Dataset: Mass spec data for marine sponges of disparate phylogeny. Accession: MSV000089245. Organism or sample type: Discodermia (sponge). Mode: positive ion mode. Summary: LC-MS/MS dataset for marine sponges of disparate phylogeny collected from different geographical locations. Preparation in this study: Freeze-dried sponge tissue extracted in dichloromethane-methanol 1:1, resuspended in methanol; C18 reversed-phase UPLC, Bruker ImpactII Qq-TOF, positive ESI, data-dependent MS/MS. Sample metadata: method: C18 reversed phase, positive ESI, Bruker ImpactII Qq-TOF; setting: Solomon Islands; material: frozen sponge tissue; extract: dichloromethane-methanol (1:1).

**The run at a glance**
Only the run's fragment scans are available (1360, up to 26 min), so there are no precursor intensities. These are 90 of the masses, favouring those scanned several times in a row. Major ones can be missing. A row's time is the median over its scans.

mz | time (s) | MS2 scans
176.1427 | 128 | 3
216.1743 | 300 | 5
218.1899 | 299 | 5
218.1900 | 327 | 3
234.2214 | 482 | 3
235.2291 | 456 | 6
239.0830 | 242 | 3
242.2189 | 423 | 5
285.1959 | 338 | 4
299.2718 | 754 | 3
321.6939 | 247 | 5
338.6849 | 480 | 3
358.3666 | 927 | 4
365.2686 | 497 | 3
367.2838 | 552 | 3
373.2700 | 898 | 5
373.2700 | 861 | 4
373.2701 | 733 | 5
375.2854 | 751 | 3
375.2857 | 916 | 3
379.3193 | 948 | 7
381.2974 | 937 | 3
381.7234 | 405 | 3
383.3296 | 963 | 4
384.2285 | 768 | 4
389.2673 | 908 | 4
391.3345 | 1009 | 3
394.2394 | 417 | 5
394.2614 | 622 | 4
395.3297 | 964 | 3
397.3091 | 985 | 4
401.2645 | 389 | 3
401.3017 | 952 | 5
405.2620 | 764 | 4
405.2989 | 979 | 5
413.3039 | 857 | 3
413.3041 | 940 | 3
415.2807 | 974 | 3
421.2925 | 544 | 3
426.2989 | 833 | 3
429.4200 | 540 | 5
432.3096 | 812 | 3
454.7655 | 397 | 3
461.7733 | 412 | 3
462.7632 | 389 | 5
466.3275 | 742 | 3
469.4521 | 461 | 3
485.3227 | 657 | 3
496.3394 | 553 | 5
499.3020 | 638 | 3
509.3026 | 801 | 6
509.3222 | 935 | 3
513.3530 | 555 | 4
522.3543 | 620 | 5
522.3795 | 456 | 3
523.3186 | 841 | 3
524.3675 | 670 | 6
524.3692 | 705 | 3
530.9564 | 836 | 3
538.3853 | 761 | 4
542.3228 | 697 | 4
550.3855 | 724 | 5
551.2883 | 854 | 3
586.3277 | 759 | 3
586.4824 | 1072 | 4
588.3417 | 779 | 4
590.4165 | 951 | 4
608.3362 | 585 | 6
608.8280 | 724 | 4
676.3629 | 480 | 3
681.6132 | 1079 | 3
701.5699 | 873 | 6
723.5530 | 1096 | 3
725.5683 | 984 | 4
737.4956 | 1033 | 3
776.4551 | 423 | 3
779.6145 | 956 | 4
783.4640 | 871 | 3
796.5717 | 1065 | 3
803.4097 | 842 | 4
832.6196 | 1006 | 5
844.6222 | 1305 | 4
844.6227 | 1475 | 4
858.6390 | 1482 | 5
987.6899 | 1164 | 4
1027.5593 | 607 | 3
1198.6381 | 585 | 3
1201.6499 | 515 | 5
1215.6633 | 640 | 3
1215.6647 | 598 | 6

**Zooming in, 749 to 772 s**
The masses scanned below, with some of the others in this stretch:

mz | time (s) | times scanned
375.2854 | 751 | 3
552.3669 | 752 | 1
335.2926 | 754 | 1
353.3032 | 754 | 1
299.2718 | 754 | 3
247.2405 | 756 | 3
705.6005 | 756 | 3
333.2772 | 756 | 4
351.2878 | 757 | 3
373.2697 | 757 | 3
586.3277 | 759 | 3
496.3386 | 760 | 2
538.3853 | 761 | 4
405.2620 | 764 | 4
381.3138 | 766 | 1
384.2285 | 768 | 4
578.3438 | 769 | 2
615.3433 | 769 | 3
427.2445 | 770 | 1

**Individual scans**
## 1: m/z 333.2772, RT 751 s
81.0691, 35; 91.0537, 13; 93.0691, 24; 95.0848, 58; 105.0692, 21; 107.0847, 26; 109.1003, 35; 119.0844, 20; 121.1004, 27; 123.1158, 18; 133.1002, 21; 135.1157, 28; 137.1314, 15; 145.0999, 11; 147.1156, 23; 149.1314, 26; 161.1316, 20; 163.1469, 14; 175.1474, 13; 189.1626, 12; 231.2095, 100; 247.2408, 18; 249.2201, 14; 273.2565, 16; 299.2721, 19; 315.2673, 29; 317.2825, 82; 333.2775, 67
Composition C22H37O2+; not identified further. Estimated probability 1.00.
Fragment ions: 81.0691 C6H9+; 91.0537 C7H7+; 93.0691 C7H9+; 95.0848 C7H11+; 105.0692 C8H9+; 107.0847 C8H11+; 109.1003 C8H13+; 119.0844 C9H11+; 121.1004 C9H13+; 123.1158 C9H15+; 133.1002 C10H13+; 135.1157 C10H15+; 137.1314 C10H17+; 145.0999 C11H13+; 147.1156 C11H15+; 149.1314 C11H17+; 161.1316 C12H17+; 163.1469 C12H19+; 175.1474 C13H19+; 189.1626 C14H21+; 231.2095 C17H27+; 247.2408 C18H31+ (loss of C4H6O2); 249.2201 C17H29O+ (loss of C5H8O); 273.2565 C20H33+ (loss of C2H4O2); 315.2673 C22H35O+ (loss of H2O); 333.2775 precursor

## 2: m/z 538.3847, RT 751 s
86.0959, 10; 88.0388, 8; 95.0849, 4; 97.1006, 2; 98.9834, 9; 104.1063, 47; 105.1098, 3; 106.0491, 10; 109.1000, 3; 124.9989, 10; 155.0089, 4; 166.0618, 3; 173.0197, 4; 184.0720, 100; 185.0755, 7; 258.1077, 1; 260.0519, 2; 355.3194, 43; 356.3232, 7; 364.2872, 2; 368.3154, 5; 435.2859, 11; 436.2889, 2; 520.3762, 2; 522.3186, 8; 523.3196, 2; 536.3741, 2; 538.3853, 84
[M+H]+ of LPC 19:0, C27H56NO7P (rule-based lipid annotation).
Fragment ions: 86.0959 C5H12N+; 88.0388 C3H6NO2+; 98.9834 H4O4P+; 104.1063 C5H14NO+; 106.0491 C3H8NO3+; 124.9989 C2H6O4P+; 155.0089 C3H8O5P+; 173.0197 C3H10O6P+; 184.0720 C5H15NO4P+; 355.3194 C22H43O3+; 368.3154 C22H42NO3+; 435.2859 C22H44O6P+; 538.3853 precursor

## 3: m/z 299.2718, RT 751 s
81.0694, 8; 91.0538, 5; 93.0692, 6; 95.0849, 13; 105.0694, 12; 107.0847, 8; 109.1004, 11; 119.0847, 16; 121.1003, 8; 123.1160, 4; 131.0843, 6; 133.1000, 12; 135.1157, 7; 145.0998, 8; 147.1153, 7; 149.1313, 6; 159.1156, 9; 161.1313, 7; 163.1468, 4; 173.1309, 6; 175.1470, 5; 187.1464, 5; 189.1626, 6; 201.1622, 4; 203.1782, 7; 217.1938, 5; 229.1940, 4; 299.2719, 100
Composition C22H35+; not identified further. Estimated probability 0.98.
Fragment ions: 81.0694 C6H9+; 91.0538 C7H7+; 93.0692 C7H9+; 95.0849 C7H11+; 105.0694 C8H9+; 107.0847 C8H11+; 109.1004 C8H13+; 119.0847 C9H11+; 121.1003 C9H13+; 123.1160 C9H15+; 131.0843 C10H11+; 133.1000 C10H13+; 135.1157 C10H15+; 145.0998 C11H13+; 147.1153 C11H15+; 149.1313 C11H17+; 159.1156 C12H15+; 161.1313 C12H17+; 163.1468 C12H19+; 173.1309 C13H17+; 175.1470 C13H19+; 187.1464 C14H19+; 189.1626 C14H21+; 201.1622 C15H21+ (loss of C7H14); 203.1782 C15H23+ (loss of C7H12); 217.1938 C16H25+ (loss of C6H10); 229.1940 C17H25+ (loss of C5H10); 299.2719 precursor

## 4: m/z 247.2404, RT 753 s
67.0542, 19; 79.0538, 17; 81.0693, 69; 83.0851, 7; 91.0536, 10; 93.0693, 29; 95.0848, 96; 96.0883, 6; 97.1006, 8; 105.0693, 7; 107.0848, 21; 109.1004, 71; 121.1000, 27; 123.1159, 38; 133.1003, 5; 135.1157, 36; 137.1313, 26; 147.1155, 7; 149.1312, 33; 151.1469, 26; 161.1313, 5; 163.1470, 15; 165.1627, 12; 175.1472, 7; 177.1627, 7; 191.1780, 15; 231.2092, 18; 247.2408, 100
Composition C18H31+; not identified further. Estimated probability 1.00.
Fragment ions: 67.0542 C5H7+; 79.0538 C6H7+; 81.0693 C6H9+; 83.0851 C6H11+; 91.0536 C7H7+; 93.0693 C7H9+; 95.0848 C7H11+; 97.1006 C7H13+; 105.0693 C8H9+; 107.0848 C8H11+; 109.1004 C8H13+; 121.1000 C9H13+; 123.1159 C9H15+; 133.1003 C10H13+; 135.1157 C10H15+; 137.1313 C10H17+; 147.1155 C11H15+; 149.1312 C11H17+ (loss of C7H14); 151.1469 C11H19+ (loss of C7H12); 161.1313 C12H17+ (loss of C6H14); 163.1470 C12H19+ (loss of C6H12); 165.1627 C12H21+ (loss of C6H10); 175.1472 C13H19+ (loss of C5H12); 177.1627 C13H21+ (loss of C5H10); 191.1780 C14H23+ (loss of C4H8); 231.2092 C17H27+ (loss of CH4); 247.2408 precursor

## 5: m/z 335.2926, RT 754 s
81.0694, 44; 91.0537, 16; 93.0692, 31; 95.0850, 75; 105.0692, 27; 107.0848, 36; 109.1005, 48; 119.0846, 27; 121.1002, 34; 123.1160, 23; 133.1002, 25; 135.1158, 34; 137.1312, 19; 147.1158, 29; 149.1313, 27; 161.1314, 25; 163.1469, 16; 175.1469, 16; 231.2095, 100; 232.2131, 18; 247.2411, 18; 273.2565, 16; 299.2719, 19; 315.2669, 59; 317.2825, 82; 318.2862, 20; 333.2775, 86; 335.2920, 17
Ion C22H39O2+, likely [M+H]+ of C22H38O2; structure open. Estimated probability 0.71.
Fragment ions: 81.0694 C6H9+; 91.0537 C7H7+; 93.0692 C7H9+; 95.0850 C7H11+; 105.0692 C8H9+; 107.0848 C8H11+; 109.1005 C8H13+; 119.0846 C9H11+; 121.1002 C9H13+; 123.1160 C9H15+; 133.1002 C10H13+; 135.1158 C10H15+; 137.1312 C10H17+; 147.1158 C11H15+; 149.1313 C11H17+; 161.1314 C12H17+; 163.1469 C12H19+; 175.1469 C13H19+; 231.2095 C17H27+; 247.2411 C18H31+ (loss of C4H8O2); 273.2565 C20H33+ (loss of C2H6O2); 299.2719 C22H35+ (loss of 2 H2O); 317.2825 C22H37O+ (loss of H2O); 335.2920 precursor

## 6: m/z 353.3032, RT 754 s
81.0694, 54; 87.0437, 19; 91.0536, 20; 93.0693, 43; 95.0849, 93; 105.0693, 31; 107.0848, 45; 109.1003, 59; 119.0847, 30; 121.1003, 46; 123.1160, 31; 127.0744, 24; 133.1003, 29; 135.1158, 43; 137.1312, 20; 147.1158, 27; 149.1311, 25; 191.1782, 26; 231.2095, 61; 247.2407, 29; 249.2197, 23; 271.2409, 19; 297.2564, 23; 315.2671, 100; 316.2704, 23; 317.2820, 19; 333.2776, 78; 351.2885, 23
Mass differences fit 2 H2O to 317.2820. Ranked ion formulas (unconfirmed): C22H41O3+, score 0.67. Under C22H41O3+: peaks explained: 317.2820 C22H37O+, 271.2409 C20H31+, 249.2197 C17H29O+, 247.2407 C18H31+, 191.1782 C14H23+, 149.1311 C11H17+, 147.1158 C11H15+, 137.1312 C10H17+, 135.1158 C10H15+, 133.1003 C10H13+, 127.0744 C7H11O2+, 123.1160 C9H15+, 121.1003 C9H13+, 119.0847 C9H11+, 109.1003 C8H13+, 107.0848 C8H11+, 105.0693 C8H9+, 95.0849 C7H11+, 93.0693 C7H9+, 91.0536 C7H7+, 87.0437 C4H7O2+, 81.0694 C6H9+. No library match. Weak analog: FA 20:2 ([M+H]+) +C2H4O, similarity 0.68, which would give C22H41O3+.

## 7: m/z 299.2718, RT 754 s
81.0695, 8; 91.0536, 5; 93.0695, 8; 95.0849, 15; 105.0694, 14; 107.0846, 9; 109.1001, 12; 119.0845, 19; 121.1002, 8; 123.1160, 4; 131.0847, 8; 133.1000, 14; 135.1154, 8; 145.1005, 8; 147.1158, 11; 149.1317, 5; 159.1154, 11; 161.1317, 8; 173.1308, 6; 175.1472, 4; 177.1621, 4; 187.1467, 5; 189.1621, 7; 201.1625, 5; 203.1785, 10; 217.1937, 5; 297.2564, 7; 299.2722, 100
Appears at about the same time as scan 5, and together they fit one molecule, C22H38O2, as [M+H]+ there and [M+H-2H2O]+ here. So this ion is probably C22H35+.
Fragment ions: 81.0695 C6H9+; 91.0536 C7H7+; 93.0695 C7H9+; 95.0849 C7H11+; 105.0694 C8H9+; 107.0846 C8H11+; 109.1001 C8H13+; 119.0845 C9H11+; 121.1002 C9H13+; 123.1160 C9H15+; 131.0847 C10H11+; 133.1000 C10H13+; 135.1154 C10H15+; 145.1005 C11H13+; 147.1158 C11H15+; 149.1317 C11H17+; 159.1154 C12H15+; 161.1317 C12H17+; 173.1308 C13H17+; 175.1472 C13H19+; 177.1621 C13H21+; 187.1467 C14H19+; 189.1621 C14H21+; 201.1625 C15H21+ (loss of C7H14); 203.1785 C15H23+ (loss of C7H12); 217.1937 C16H25+ (loss of C6H10); 299.2722 precursor

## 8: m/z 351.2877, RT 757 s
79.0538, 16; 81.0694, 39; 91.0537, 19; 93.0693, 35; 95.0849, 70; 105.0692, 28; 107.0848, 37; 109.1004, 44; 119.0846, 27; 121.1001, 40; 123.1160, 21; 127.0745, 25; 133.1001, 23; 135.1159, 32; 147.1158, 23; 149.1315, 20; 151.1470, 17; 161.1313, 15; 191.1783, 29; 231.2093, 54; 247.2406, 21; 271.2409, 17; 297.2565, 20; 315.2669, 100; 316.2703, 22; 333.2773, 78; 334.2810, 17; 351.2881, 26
Composition C22H39O3+; not identified further. Estimated probability 0.94.
Fragment ions: 79.0538 C6H7+; 81.0694 C6H9+; 91.0537 C7H7+; 93.0693 C7H9+; 95.0849 C7H11+; 105.0692 C8H9+; 107.0848 C8H11+; 109.1004 C8H13+; 119.0846 C9H11+; 121.1001 C9H13+; 123.1160 C9H15+; 127.0745 C7H11O2+; 133.1001 C10H13+; 135.1159 C10H15+; 147.1158 C11H15+; 149.1315 C11H17+; 151.1470 C11H19+; 161.1313 C12H17+; 191.1783 C14H23+; 231.2093 C17H27+; 247.2406 C18H31+; 271.2409 C20H31+; 297.2565 C22H33+ (loss of 3 H2O); 315.2669 C22H35O+ (loss of 2 H2O); 333.2773 C22H37O2+ (loss of H2O); 351.2881 precursor

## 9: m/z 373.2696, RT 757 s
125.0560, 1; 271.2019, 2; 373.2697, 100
Tentative composition C22H38NaO3+. Estimated probability 0.81.
Fragment ions: 125.0560 C5H10NaO2+; 271.2019 C17H28NaO+; 373.2697 precursor

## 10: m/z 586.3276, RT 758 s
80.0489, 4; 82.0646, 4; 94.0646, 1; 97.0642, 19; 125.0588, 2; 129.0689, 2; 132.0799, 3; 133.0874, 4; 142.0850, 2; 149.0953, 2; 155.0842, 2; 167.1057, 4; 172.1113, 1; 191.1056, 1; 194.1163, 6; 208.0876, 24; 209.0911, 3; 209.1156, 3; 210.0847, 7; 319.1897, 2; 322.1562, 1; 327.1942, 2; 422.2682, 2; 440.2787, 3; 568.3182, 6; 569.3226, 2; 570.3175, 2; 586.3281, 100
Mass differences fit H2O to 568.3182. Low-mass fragments fit 172.1113 C12H14N+, 155.0842 C12H11+, 132.0799 C9H10N+, 129.0689 C10H9+, 94.0646 C6H8N+, 82.0646 C5H8N+, 80.0489 C5H6N+. Ranked ion formulas (unconfirmed): C35H44N3O5+, score 0.20; C25H53N3O8PS+, score 0.17. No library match.

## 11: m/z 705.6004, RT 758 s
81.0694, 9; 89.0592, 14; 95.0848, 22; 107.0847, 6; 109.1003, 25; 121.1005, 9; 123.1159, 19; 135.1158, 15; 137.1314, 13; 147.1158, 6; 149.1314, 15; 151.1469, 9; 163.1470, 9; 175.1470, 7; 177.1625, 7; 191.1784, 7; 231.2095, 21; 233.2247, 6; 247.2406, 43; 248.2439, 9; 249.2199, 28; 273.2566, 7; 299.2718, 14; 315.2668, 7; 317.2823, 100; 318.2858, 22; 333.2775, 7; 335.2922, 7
Composition C44H81O6+; not identified further. Estimated probability 0.97.
Fragment ions: 81.0694 C6H9+; 95.0848 C7H11+; 107.0847 C8H11+; 109.1003 C8H13+; 121.1005 C9H13+; 123.1159 C9H15+; 135.1158 C10H15+; 137.1314 C10H17+; 147.1158 C11H15+; 149.1314 C11H17+; 151.1469 C11H19+; 163.1470 C12H19+; 175.1470 C13H19+; 177.1625 C13H21+; 191.1784 C14H23+; 231.2095 C17H27+; 233.2247 C17H29+; 247.2406 C18H31+; 249.2199 C17H29O+; 273.2566 C20H33+; 299.2718 C22H35+; 315.2668 C22H35O+; 317.2823 C22H37O+; 333.2775 C22H37O2+; 335.2922 C22H39O2+

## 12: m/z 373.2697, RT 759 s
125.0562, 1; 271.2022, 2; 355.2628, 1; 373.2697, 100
Tentative composition C22H38NaO3+. A better scan would help confirm this. Estimated probability 0.79.
Fragment ions: 125.0562 C5H10NaO2+; 271.2022 C17H28NaO+; 373.2697 precursor

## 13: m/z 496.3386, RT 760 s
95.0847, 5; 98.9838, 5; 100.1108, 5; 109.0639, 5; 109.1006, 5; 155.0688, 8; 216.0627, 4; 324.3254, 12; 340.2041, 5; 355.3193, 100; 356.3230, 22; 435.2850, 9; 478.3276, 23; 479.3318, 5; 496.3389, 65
LPE 19:0, C24H50NO7P, [M+H]+; lysophosphatidylethanolamine by its class-specific fragments. Branching and the place of the chain on the backbone are not determined.
Fragment ions: 95.0847 C7H11+; 98.9838 H4O4P+; 100.1108 C6H14N+; 109.0639 C7H9O+; 109.1006 C8H13+; 155.0688 C8H11O3+; 216.0627 C5H15NO6P+; 324.3254 C21H42NO+; 355.3193 C22H43O3+; 435.2850 C22H44O6P+ (loss of C2H7NO); 478.3276 C24H49NO6P+ (loss of H2O); 496.3389 precursor

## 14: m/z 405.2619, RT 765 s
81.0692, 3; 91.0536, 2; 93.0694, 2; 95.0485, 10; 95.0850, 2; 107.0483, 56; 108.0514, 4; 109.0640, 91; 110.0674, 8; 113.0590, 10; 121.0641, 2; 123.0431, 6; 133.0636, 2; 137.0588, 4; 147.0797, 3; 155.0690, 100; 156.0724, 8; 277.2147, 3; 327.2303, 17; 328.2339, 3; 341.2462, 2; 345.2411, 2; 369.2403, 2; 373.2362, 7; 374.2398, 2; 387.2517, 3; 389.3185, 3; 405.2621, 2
Ion C24H37O5+, likely [M+H]+ of C24H36O5; structure open. Estimated probability 0.96.
Fragment ions: 95.0485 C6H7O+; 107.0483 C7H7O+; 109.0640 C7H9O+; 113.0590 C6H9O2+; 123.0431 C7H7O2+; 137.0588 C8H9O2+; 155.0690 C8H11O3+; 327.2303 C22H31O2+ (loss of C2H6O3); 373.2362 C23H33O4+ (loss of CH4O); 405.2621 precursor
Chance of each structure for C24H36O5 [M+H]+: plakortolide S, CC1(CCCCCCCCCCc2ccc(O)cc2)CC2(C)OC(=O)CC2OO1, p=0.13; other, p=0.87

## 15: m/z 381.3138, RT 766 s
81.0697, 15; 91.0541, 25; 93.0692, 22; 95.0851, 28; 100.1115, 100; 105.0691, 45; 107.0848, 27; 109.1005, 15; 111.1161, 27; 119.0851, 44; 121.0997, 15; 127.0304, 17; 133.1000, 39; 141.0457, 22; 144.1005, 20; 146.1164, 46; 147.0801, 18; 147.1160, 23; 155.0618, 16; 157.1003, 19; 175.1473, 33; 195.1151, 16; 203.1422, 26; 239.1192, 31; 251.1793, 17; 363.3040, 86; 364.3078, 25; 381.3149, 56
Tentative composition C27H41O+. A better scan would help confirm this. Estimated probability 0.88.
Fragment ions: 81.0697 C6H9+; 91.0541 C7H7+; 93.0692 C7H9+; 95.0851 C7H11+; 105.0691 C8H9+; 107.0848 C8H11+; 109.1005 C8H13+; 111.1161 C8H15+; 119.0851 C9H11+; 121.0997 C9H13+; 133.1000 C10H13+; 147.0801 C10H11O+; 147.1160 C11H15+; 157.1003 C12H13+; 175.1473 C13H19+; 195.1151 C15H15+; 203.1422 C14H19O+; 251.1793 C19H23+; 363.3040 C27H39+ (loss of H2O); 381.3149 precursor

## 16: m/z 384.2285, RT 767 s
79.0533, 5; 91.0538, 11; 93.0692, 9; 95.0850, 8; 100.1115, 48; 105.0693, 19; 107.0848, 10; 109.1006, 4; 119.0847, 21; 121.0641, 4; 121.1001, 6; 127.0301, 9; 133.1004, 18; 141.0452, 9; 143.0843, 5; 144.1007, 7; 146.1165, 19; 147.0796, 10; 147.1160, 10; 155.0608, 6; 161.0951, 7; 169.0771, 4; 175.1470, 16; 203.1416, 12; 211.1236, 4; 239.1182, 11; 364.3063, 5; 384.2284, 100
Ranked ion formulas (unconfirmed): C22H30N3O3+, score 0.70; C20H35NO4P+, score 0.18. If right, neutral C22H29N3O3, [M+H]+. Under C22H30N3O3+: assigned product ions: 239.1182 C15H15N2O+, 203.1416 C14H19O+, 175.1470 C13H19+, 161.0951 C11H13O+, 155.0608 C10H7N2+, 147.1160 C11H15+, 147.0796 C10H11O+, 146.1165 C7H16NO2+, 144.1007 C7H14NO2+, 143.0843 C11H11+, 141.0452 C9H5N2+, 133.1004 C10H13+, 121.1001 C9H13+, 121.0641 C8H9O+, 119.0847 C9H11+, 109.1006 C8H13+, 107.0848 C8H11+, 105.0693 C8H9+, 100.1115 C6H14N+, 95.0850 C7H11+, 93.0692 C7H9+, 91.0538 C7H7+, 79.0533 C6H7+. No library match.

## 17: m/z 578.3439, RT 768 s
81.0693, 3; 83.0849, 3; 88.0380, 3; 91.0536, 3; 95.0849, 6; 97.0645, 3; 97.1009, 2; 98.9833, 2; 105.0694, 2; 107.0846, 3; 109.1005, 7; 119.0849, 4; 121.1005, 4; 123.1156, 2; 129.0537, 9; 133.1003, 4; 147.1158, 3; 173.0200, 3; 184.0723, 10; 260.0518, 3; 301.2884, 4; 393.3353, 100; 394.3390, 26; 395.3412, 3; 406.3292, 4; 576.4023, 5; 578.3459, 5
Lipid LPS 22:2 (C28H52NO9P, [M+H]+); chains and positions are not fixed. Estimated probability 0.92.
Fragment ions: 95.0849 C7H11+; 109.1005 C8H13+; 129.0537 C6H9O3+; 184.0723 C5H15NO4P+; 301.2884 C22H37+; 393.3353 C25H45O3+; 578.3459 precursor

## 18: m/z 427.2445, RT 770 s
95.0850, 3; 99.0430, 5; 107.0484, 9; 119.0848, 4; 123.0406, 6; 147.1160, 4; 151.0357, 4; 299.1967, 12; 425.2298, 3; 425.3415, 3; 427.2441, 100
Tentative composition C24H36NaO5+. Estimated probability 0.68.
Fragment ions: 95.0850 C7H11+; 99.0430 C5H7O2+; 107.0484 C7H7O+; 119.0848 C9H11+; 123.0406 C5H8NaO2+; 147.1160 C11H15+; 151.0357 C6H8NaO3+; 299.1967 C18H28NaO2+; 427.2441 precursor

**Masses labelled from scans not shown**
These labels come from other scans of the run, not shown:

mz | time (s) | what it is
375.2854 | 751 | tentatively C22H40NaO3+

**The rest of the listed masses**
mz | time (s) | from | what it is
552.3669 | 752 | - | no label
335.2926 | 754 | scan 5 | probably C22H38O2 [M+H]+
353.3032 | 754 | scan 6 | no label
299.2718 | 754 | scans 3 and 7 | C22H35+
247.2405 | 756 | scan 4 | C18H31+
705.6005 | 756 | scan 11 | C44H81O6+
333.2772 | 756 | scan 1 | C22H37O2+
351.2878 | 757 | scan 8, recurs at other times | C22H39O3+ (perhaps background, or a peak's tail)
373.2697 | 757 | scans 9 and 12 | tentatively C22H38NaO3+
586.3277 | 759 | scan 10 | no label
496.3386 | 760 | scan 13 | LPE 19:0, C24H50NO7P [M+H]+
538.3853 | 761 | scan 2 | LPC 19:0, C27H56NO7P [M+H]+
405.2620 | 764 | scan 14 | probably C24H36O5 [M+H]+
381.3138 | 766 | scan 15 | tentatively C27H41O+
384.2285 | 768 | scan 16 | no label
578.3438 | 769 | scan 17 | LPS 22:2, C28H52NO9P [M+H]+
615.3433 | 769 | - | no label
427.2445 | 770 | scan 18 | tentatively C24H36NaO5+